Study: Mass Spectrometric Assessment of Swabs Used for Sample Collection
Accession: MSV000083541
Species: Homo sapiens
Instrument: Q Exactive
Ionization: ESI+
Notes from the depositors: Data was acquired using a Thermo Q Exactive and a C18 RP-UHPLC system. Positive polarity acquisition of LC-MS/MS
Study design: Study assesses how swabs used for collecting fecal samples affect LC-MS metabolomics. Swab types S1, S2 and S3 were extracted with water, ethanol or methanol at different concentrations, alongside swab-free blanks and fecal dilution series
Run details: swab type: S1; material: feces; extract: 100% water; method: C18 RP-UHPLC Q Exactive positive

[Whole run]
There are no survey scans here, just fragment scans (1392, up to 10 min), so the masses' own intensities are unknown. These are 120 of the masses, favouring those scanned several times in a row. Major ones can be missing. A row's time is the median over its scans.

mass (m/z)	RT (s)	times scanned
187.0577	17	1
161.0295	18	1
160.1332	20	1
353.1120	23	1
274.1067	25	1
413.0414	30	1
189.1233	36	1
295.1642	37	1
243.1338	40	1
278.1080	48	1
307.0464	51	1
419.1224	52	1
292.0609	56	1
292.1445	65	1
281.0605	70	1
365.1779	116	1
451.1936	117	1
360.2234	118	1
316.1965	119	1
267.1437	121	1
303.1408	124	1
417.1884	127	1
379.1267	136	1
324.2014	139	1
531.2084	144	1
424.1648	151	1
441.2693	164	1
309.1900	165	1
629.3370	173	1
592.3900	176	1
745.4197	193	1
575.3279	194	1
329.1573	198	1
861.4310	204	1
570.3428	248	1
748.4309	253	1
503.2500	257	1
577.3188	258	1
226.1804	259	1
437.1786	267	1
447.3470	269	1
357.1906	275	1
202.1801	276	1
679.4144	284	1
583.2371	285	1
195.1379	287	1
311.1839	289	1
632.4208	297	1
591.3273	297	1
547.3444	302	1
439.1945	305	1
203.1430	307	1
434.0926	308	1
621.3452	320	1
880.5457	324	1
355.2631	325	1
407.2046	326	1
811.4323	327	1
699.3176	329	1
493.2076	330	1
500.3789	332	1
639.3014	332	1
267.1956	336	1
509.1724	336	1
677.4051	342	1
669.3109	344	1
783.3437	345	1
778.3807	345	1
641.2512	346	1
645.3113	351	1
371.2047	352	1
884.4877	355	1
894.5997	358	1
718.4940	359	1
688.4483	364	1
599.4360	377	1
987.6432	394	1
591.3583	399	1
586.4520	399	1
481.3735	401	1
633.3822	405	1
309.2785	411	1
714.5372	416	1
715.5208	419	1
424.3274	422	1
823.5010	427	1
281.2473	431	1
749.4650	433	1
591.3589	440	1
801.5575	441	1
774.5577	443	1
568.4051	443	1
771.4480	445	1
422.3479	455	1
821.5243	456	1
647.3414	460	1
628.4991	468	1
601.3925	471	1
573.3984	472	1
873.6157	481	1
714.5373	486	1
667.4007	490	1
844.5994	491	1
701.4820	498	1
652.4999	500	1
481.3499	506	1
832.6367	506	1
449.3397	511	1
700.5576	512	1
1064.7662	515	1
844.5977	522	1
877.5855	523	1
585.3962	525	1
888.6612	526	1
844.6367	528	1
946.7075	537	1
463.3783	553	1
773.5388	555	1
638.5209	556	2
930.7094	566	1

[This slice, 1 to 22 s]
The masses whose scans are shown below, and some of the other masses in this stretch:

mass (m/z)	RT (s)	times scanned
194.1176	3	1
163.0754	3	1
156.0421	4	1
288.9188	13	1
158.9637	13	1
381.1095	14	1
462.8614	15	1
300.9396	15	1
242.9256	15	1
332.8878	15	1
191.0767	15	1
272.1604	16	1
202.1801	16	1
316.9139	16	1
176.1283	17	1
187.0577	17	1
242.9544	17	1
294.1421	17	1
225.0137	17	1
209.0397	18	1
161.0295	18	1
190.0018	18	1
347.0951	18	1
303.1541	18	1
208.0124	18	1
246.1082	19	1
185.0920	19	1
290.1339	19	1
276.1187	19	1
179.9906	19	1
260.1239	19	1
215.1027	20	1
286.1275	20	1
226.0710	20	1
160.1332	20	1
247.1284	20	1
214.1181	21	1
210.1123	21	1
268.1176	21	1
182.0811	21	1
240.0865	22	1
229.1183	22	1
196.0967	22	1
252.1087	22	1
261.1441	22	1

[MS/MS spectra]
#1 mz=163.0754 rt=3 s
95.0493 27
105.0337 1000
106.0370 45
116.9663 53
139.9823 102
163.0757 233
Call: Ion formula C10H11O2+; adduct and structure open. Confidence 1.00.
Ranked candidates for C10H10O2 [M+H]+: 48% Allyl benzoate, C=CCOC(=O)c1ccccc1; 17% Benzoylacetone, CC(=O)CC(=O)c1ccccc1; 35% something else
Peak assignments: 163.0757: C10H11O2+ precursor; 105.0337: C7H5O+ loss of C3H6O

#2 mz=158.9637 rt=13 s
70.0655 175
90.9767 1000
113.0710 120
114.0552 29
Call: No annotation.

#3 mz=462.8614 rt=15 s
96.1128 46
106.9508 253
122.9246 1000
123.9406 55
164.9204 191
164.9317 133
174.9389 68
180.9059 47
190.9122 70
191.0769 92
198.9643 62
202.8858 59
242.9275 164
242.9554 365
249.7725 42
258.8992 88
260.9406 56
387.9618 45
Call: Reads as inorganic or metal-containing ion. Confidence 0.80.

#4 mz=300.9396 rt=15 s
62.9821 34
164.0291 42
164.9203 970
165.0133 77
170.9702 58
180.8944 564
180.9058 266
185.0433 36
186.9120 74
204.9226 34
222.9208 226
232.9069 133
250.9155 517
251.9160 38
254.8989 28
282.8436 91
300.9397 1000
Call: Reads as inorganic or metal-containing ion. Confidence 0.80.

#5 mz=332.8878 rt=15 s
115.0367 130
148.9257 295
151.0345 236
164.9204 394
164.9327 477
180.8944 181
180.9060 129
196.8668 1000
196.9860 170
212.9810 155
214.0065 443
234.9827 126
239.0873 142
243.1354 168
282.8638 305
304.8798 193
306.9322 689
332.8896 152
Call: Reads as inorganic or metal-containing ion. Confidence 0.80.

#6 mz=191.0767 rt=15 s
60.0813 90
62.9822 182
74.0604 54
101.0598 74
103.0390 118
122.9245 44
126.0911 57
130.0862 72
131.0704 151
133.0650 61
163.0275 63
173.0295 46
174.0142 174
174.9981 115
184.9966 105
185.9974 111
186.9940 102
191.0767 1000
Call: No confident match or formula.

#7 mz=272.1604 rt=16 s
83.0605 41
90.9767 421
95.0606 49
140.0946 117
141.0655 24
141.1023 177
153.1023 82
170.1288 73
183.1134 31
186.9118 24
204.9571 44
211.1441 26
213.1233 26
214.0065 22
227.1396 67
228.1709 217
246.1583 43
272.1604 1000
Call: Best ion formula, uncertain: C12H22N3O4+. A better scan would help confirm this. Confidence 0.89.
Peak assignments: 272.1604: C12H22N3O4+ precursor; 228.1709: C11H22N3O2+ loss of CO2; 227.1396: C11H19N2O3+ loss of CH3NO; 213.1233: C10H17N2O3+ loss of C2H5NO; 211.1441: C11H19N2O2+ loss of CH3NO2; 183.1134: C9H15N2O2+ loss of C3H7NO2; 170.1288: C8H16N3O+ loss of C4H6O3; 153.1023: C8H13N2O+ loss of C4H9NO3; 141.1023: C7H13N2O+ loss of C5H9NO3; 141.0655: C6H9N2O2+ loss of C6H13NO2; 95.0606: C5H7N2+ loss of C7H15NO4; 83.0605: C4H7N2+ loss of C8H15NO4

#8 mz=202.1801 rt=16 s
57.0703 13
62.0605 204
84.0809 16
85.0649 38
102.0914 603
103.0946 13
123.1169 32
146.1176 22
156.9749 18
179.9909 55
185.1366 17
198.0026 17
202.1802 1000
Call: Putatively 4-Hydroxy-1-(2-hydroxyethyl)-2,2,6,6-tetramethylpiperidine (C11H23NO2, [M+H]+): CC1(C)CC(O)CC(C)(C)N1CCO.
Peak assignments: 202.1802: C11H24NO2+ precursor; 146.1176: C7H16NO2+ loss of C4H8; 123.1169: C9H15+; 102.0914: C5H12NO+ loss of C6H12O; 85.0649: C5H9O+ loss of C6H15NO; 84.0809: C5H10N+ tetrahydropyridinium (piperidine type); 62.0605: C2H8NO+ loss of C9H16O

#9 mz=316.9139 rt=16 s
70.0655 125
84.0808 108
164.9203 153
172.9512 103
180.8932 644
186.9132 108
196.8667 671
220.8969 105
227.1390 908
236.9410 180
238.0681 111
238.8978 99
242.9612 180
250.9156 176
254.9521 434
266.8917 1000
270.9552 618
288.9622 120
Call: Reads as inorganic or metal-containing ion. Confidence 0.65.

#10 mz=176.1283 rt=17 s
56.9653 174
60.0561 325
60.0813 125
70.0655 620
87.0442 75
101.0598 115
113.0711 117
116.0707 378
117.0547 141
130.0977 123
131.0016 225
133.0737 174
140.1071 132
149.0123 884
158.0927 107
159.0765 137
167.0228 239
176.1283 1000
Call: Likely formula C8H17NO3 ([M+H]+, ion C8H18NO3+). Confidence 0.96.
Peak assignments: 176.1283: C8H18NO3+ precursor; 140.1071: C8H14NO+ loss of 2 H2O; 117.0547: C5H9O3+ loss of C3H9N; 116.0707: C5H10NO2+ loss of C3H8O; 101.0598: C5H9O2+ loss of C3H9NO; 87.0442: C4H7O2+ loss of C4H11NO; 70.0655: C4H8N+ loss of C4H10O3; 60.0813: C3H10N+ loss of C5H8O3

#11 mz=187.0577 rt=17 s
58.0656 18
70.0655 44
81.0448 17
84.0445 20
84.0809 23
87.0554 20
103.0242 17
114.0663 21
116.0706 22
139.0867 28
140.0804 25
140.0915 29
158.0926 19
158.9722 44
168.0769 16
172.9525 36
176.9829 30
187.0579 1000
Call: Low-mass fragments fit 114.0663 C4H8N3O+, 84.0445 C4H6NO+, 81.0448 C4H5N2+.

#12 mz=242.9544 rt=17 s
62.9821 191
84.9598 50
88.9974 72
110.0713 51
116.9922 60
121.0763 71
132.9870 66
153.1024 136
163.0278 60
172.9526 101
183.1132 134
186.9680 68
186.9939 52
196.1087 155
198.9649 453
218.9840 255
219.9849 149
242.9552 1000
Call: Best ion formula, uncertain: C5H8O5PS2+. This ion alone may not settle the call.

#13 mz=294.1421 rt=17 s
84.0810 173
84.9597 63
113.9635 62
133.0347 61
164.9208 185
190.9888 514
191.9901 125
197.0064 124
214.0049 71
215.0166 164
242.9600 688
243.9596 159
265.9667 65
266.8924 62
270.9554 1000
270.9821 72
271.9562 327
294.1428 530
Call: Ion formula C12H21N3NaO4+; adduct and structure open. This ion alone may not settle the call. Much of the strong signal is not assigned to this ion.

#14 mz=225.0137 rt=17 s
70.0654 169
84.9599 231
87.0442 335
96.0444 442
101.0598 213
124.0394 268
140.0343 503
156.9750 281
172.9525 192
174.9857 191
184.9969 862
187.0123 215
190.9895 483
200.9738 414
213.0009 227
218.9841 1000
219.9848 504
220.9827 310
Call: No annotation.

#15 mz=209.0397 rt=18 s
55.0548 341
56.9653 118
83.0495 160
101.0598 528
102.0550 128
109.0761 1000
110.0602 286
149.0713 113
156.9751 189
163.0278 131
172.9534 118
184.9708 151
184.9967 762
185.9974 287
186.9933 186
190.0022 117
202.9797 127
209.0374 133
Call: Low-mass fragments fit 110.0602 C6H8NO+, 83.0495 C5H7O+, 55.0548 C4H7+.

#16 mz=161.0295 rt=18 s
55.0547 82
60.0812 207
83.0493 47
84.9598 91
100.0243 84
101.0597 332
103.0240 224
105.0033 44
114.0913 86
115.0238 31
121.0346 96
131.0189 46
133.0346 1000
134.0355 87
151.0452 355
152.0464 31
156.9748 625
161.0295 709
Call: Reads as magnesium adduct ion (MgC4H9O5+). A better scan would help confirm this. Confidence 0.92.

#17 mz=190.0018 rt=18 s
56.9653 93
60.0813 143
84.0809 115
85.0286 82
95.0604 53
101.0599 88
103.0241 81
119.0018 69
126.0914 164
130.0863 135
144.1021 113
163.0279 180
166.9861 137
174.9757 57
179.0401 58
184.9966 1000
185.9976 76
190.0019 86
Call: Low-mass fragments fit 85.0286 C4H5O2+.

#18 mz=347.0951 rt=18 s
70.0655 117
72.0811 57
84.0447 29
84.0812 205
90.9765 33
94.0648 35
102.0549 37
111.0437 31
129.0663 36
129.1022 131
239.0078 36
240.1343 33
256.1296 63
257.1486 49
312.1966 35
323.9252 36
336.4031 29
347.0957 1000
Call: Low-mass fragments fit 129.1022 C6H13N2O+, 129.0663 C5H9N2O2+, 102.0549 C4H8NO2+, 94.0648 C6H8N+, 84.0812 C5H10N+, 84.0447 C4H6NO+, 72.0811 C4H10N+, 70.0655 C4H8N+.

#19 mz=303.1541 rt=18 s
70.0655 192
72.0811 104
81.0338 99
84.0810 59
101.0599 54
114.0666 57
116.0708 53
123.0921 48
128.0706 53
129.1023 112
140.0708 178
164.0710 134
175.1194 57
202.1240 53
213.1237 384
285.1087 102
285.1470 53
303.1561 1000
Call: Ion formula C13H23N2O6+; adduct and structure open. Confidence 0.93.
Peak assignments: 303.1561: C13H23N2O6+ precursor; 213.1237: C10H17N2O3+ loss of C3H6O3; 164.0710: C9H10NO2+; 140.0708: C7H10NO2+ loss of C6H13NO4; 129.1023: C6H13N2O+ loss of C7H10O5; 128.0706: C6H10NO2+ loss of C7H13NO4; 123.0921: C7H11N2+ loss of C6H12O6; 116.0708: C5H10NO2+ loss of C8H13NO4; 101.0599: C5H9O2+; 84.0810: C5H10N+; 81.0338: C5H5O+; 72.0811: C4H10N+; 70.0655: C4H8N+

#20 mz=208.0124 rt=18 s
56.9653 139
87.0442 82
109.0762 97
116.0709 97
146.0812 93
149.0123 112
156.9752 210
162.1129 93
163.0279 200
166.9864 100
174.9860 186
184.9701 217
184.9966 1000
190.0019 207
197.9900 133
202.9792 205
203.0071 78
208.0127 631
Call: Neutral losses: H2O to 190.0019.

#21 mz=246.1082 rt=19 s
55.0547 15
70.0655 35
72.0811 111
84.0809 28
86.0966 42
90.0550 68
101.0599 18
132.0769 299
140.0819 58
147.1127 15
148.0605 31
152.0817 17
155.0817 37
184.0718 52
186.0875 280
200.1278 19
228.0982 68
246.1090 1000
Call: Ion formula C9H16N3O5+; adduct and structure open. Confidence 0.97.
Peak assignments: 246.1090: C9H16N3O5+ precursor; 228.0982: C9H14N3O4+ loss of H2O; 186.0875: C7H12N3O3+ loss of C2H4O2; 184.0718: C7H10N3O3+ loss of C2H6O2; 155.0817: C7H11N2O2+ loss of C2H5NO3; 152.0817: C7H10N3O+ loss of C2H6O4; 148.0605: C5H10NO4+ loss of C4H6N2O; 147.1127: C6H15N2O2+ loss of C3HNO3; 140.0819: C6H10N3O+ loss of C3H6O4; 132.0769: C4H10N3O2+ loss of C5H6O3; 101.0599: C5H9O2+ loss of C4H7N3O3; 90.0550: C3H8NO2+ loss of C6H8N2O3; 86.0966: C5H12N+ loss of C4H4N2O5; 84.0809: C5H10N+ loss of C4H6N2O5; 72.0811: C4H10N+ loss of C5H6N2O5; 70.0655: C4H8N+ loss of C5H8N2O5; 55.0547: C4H7+ loss of C5H9N3O5

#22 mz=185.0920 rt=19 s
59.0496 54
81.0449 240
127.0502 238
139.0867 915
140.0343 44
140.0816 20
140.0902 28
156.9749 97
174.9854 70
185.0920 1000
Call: Likely formula C8H12N2O3 ([M+H]+, ion C8H13N2O3+). Confidence 0.94.
Peak assignments: 185.0920: C8H13N2O3+ precursor; 140.0343: C6H6NO3+ loss of C2H7N; 139.0867: C7H11N2O+ loss of CH2O2; 127.0502: C5H7N2O2+ loss of C3H6O; 81.0449: C4H5N2+ loss of C4H8O3; 59.0496: C3H7O+ loss of C5H6N2O2

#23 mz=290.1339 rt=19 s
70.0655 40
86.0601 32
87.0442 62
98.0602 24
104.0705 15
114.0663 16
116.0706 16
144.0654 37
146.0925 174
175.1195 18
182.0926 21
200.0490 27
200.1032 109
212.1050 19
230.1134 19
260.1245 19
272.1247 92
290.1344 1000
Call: Best ion formula, uncertain: C11H20N3O6+. Confidence 0.56.
Peak assignments: 290.1344: C11H20N3O6+ precursor; 272.1247: C11H18N3O5+ loss of H2O; 260.1245: C10H18N3O5+ loss of CH2O; 230.1134: C9H16N3O4+ loss of C2H4O2; 200.1032: C8H14N3O3+ loss of C3H6O3; 182.0926: C8H12N3O2+ loss of C3H8O4; 146.0925: C5H12N3O2+ loss of C6H8O4; 144.0654: C6H10NO3+ loss of C5H10N2O3; 116.0706: C5H10NO2+ loss of C6H10N2O4; 114.0663: C4H8N3O+ loss of C7H12O5; 104.0705: C4H10NO2+ loss of C7H10N2O4; 98.0602: C5H8NO+ loss of C6H12N2O5; 87.0442: C4H7O2+; 86.0601: C4H8NO+; 70.0655: C4H8N+

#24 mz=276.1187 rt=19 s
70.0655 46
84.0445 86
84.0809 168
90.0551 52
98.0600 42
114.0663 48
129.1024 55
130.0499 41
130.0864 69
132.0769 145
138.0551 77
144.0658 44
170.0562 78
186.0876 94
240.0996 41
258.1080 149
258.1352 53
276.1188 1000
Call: Best ion formula, uncertain: C10H18N3O6+. This ion alone may not settle the call. Confidence 0.70.
Peak assignments: 276.1188: C10H18N3O6+ precursor; 258.1080: C10H16N3O5+ loss of H2O; 186.0876: C7H12N3O3+ loss of C3H6O3; 170.0562: C6H8N3O3+ loss of C4H10O3; 144.0658: C6H10NO3+ loss of C4H8N2O3; 138.0551: C7H8NO2+ loss of C3H10N2O4; 132.0769: C4H10N3O2+ loss of C6H8O4; 130.0864: C6H12NO2+ loss of C4H6N2O4; 130.0499: C5H8NO3+ loss of C5H10N2O3; 129.1024: C6H13N2O+ loss of C4H5NO5; 114.0663: C4H8N3O+ loss of C6H10O5; 98.0600: C5H8NO+ loss of C5H10N2O5; 90.0551: C3H8NO2+ loss of C7H10N2O4; 84.0809: C5H10N+ loss of C5H8N2O6; 84.0445: C4H6NO+ loss of C6H12N2O5; 70.0655: C4H8N+

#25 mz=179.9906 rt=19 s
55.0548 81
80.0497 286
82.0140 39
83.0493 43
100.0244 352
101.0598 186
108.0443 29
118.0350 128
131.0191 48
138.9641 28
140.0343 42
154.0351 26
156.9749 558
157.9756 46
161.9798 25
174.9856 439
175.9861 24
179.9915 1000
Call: Neutral losses: HPO3 to 100.0244.

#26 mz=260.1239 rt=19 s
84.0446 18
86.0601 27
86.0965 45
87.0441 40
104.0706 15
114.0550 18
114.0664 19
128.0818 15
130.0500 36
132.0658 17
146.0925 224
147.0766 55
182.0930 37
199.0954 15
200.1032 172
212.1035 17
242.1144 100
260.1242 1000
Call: Ion formula C10H18N3O5+; adduct and structure open. Confidence 0.99.
Peak assignments: 260.1242: C10H18N3O5+ precursor; 242.1144: C10H16N3O4+ loss of H2O; 212.1035: C9H14N3O3+ loss of CH4O2; 200.1032: C8H14N3O3+ loss of C2H4O2; 182.0930: C8H12N3O2+ loss of C2H6O3; 147.0766: C5H11N2O3+ loss of C5H7NO2; 146.0925: C5H12N3O2+ loss of C5H6O3; 132.0658: C5H10NO3+ loss of C5H8N2O2; 130.0500: C5H8NO3+ loss of C5H10N2O2; 128.0818: C5H10N3O+ loss of C5H8O4; 114.0664: C4H8N3O+ loss of C6H10O4; 114.0550: C5H8NO2+ loss of C5H10N2O3; 104.0706: C4H10NO2+ loss of C6H8N2O3; 87.0441: C4H7O2+ loss of C6H11N3O3; 86.0965: C5H12N+ loss of C5H6N2O5; 86.0601: C4H8NO+ loss of C6H10N2O4; 84.0446: C4H6NO+ loss of C6H12N2O4

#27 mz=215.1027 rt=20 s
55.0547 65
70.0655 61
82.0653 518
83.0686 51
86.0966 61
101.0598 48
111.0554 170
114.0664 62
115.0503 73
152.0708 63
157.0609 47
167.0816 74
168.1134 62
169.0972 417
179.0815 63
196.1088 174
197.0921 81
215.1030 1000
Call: Likely formula C9H14N2O4 ([M+H]+, ion C9H15N2O4+). Confidence 0.77.
Peak assignments: 215.1030: C9H15N2O4+ precursor; 197.0921: C9H13N2O3+ loss of H2O; 179.0815: C9H11N2O2+ loss of 2 H2O; 169.0972: C8H13N2O2+ loss of CH2O2; 167.0816: C8H11N2O2+ loss of CH4O2; 157.0609: C6H9N2O3+ loss of C3H6O; 152.0708: C8H10NO2+ loss of CH5NO2; 115.0503: C4H7N2O2+ loss of C5H8O2; 111.0554: C5H7N2O+ loss of C4H8O3; 101.0598: C5H9O2+ loss of C4H6N2O2; 86.0966: C5H12N+ loss of C4H3NO4; 82.0653: C5H8N+ loss of C4H7NO4; 70.0655: C4H8N+ loss of C5H7NO4; 55.0547: C4H7+ loss of C5H8N2O4

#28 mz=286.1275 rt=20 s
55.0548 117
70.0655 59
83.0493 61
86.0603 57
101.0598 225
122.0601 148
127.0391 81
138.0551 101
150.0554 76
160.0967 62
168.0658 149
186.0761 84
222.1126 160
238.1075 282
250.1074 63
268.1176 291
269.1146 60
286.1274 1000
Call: Best ion formula, uncertain: C13H20NO6+. A better scan would help confirm this. Confidence 0.74.
Peak assignments: 286.1274: C13H20NO6+ precursor; 268.1176: C13H18NO5+ loss of H2O; 250.1074: C13H16NO4+ loss of 2 H2O; 238.1075: C12H16NO4+ loss of CH4O2; 222.1126: C12H16NO3+ loss of CH2O2 + H2O; 186.0761: C8H12NO4+ loss of C5H8O2; 168.0658: C8H10NO3+ loss of C5H10O3; 160.0967: C7H14NO3+ loss of C6H6O3; 150.0554: C8H8NO2+ loss of C5H12O4; 138.0551: C7H8NO2+ loss of C6H12O4; 127.0391: C6H7O3+ loss of C7H13NO3; 122.0601: C7H8NO+ loss of C6H12O5; 101.0598: C5H9O2+ loss of C8H11NO4; 86.0603: C4H8NO+; 83.0493: C5H7O+; 70.0655: C4H8N+; 55.0548: C4H7+

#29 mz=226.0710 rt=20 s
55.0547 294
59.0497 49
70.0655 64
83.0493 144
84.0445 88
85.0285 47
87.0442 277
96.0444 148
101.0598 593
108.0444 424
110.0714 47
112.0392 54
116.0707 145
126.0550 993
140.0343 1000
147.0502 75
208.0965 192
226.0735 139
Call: Ion formula C10H12NO5+; adduct and structure open. Confidence 0.99.
Peak assignments: 226.0735: C10H12NO5+ precursor; 140.0343: C6H6NO3+ loss of C4H6O2; 126.0550: C6H8NO2+ loss of C4H4O3; 112.0392: C5H6NO2+ loss of C5H6O3; 108.0444: C6H6NO+ loss of C4H6O4; 101.0598: C5H9O2+ loss of C5H3NO3; 96.0444: C5H6NO+ loss of C5H6O4; 87.0442: C4H7O2+ loss of C6H5NO3; 85.0285: C4H5O2+ loss of C6H7NO3; 84.0445: C4H6NO+ loss of C6H6O4; 83.0493: C5H7O+ loss of C5H5NO4; 70.0655: C4H8N+ loss of C6H4O5; 59.0497: C3H7O+ loss of C7H5NO4; 55.0547: C4H7+ loss of C6H5NO5

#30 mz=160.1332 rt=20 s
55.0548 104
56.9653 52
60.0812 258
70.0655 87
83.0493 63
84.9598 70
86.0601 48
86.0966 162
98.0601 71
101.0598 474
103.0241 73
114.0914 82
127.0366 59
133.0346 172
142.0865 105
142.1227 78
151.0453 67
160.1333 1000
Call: Ion formula C8H18NO2+; adduct and structure open. Confidence 1.00.
Peak assignments: 160.1333: C8H18NO2+ precursor; 142.1227: C8H16NO+ loss of H2O; 114.0914: C6H12NO+ loss of C2H6O; 101.0598: C5H9O2+ loss of C3H9N; 98.0601: C5H8NO+; 86.0966: C5H12N+ loss of C3H6O2; 86.0601: C4H8NO+ loss of C4H10O; 83.0493: C5H7O+; 70.0655: C4H8N+ loss of C4H10O2; 60.0812: C3H10N+ loss of C5H8O2; 55.0548: C4H7+ loss of C4H11NO2

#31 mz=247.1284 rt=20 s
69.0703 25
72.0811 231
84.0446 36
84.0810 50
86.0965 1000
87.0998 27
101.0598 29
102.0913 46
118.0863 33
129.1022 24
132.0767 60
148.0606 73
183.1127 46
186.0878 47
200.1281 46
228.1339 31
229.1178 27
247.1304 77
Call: Likely formula C10H18N2O5 ([M+H]+, ion C10H19N2O5+). Confidence 0.97.
Ranked candidates for C10H18N2O5 [M+H]+: 13% Ile-Asp, CCC(C)C(N)C(=O)NC(CC(=O)O)C(=O)O; 11% Leu-Asp, CC(C)CC(N)C(=O)NC(CC(=O)O)C(=O)O; 7% Asp-Ile, CCC(C)C(NC(=O)C(N)CC(=O)O)C(=O)O; 69% something else
Peak assignments: 247.1304: C10H19N2O5+ precursor; 183.1127: C9H15N2O2+ loss of CH2O2 + H2O; 148.0606: C5H10NO4+ loss of C5H9NO; 102.0913: C5H12NO+ loss of C5H7NO4; 86.0965: C5H12N+ loss of C5H7NO5; 84.0810: C5H10N+ loss of C5H9NO5; 72.0811: C4H10N+ loss of C6H9NO5

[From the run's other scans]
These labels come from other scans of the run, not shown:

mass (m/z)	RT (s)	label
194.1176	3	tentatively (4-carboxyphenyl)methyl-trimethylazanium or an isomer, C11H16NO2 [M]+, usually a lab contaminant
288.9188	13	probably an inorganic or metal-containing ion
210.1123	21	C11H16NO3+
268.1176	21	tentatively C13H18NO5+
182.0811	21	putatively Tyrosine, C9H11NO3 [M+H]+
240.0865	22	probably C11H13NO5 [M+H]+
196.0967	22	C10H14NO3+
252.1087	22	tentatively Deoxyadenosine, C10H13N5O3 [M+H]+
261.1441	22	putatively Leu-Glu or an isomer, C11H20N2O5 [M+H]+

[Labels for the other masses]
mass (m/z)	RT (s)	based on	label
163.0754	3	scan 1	C10H11O2+
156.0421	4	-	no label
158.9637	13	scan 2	no label
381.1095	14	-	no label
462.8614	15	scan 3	probably an inorganic or metal-containing ion
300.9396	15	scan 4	probably an inorganic or metal-containing ion
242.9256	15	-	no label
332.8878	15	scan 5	probably an inorganic or metal-containing ion
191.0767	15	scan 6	no label
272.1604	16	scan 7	tentatively C12H22N3O4+
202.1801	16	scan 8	putatively 4-Hydroxy-1-(2-hydroxyethyl)-2,2,6,6-tetramethylpiperidine, C11H23NO2 [M+H]+, usually a lab contaminant
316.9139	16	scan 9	probably an inorganic or metal-containing ion
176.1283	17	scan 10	probably C8H17NO3 [M+H]+
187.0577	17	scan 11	no label
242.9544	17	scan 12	tentatively C5H8O5PS2+
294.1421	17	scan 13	probably C12H21N3NaO4+ (the spectrum may be mixed)
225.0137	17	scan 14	no label
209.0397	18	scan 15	no label
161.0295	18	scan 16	probably a magnesium adduct ion
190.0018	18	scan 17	no label
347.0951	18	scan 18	no label
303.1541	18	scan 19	C13H23N2O6+
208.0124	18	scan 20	no label
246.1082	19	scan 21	C9H16N3O5+
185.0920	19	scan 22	probably C8H12N2O3 [M+H]+
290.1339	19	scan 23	tentatively C11H20N3O6+
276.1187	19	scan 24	tentatively C10H18N3O6+
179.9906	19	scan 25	no label
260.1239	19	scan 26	C10H18N3O5+
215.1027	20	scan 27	probably C9H14N2O4 [M+H]+
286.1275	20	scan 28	tentatively C13H20NO6+
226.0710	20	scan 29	C10H12NO5+
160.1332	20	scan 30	C8H18NO2+
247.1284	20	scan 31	probably C10H18N2O5 [M+H]+
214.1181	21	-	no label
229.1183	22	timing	probably [M+H-H2O]+ of the molecule that gives 247.1284 (C10H18N2O5)

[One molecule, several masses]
- At 20 s, 2 masses probably come from one molecule, C10H18N2O5: 247.1284 [M+H]+ and 229.1183 [M+H-H2O]+.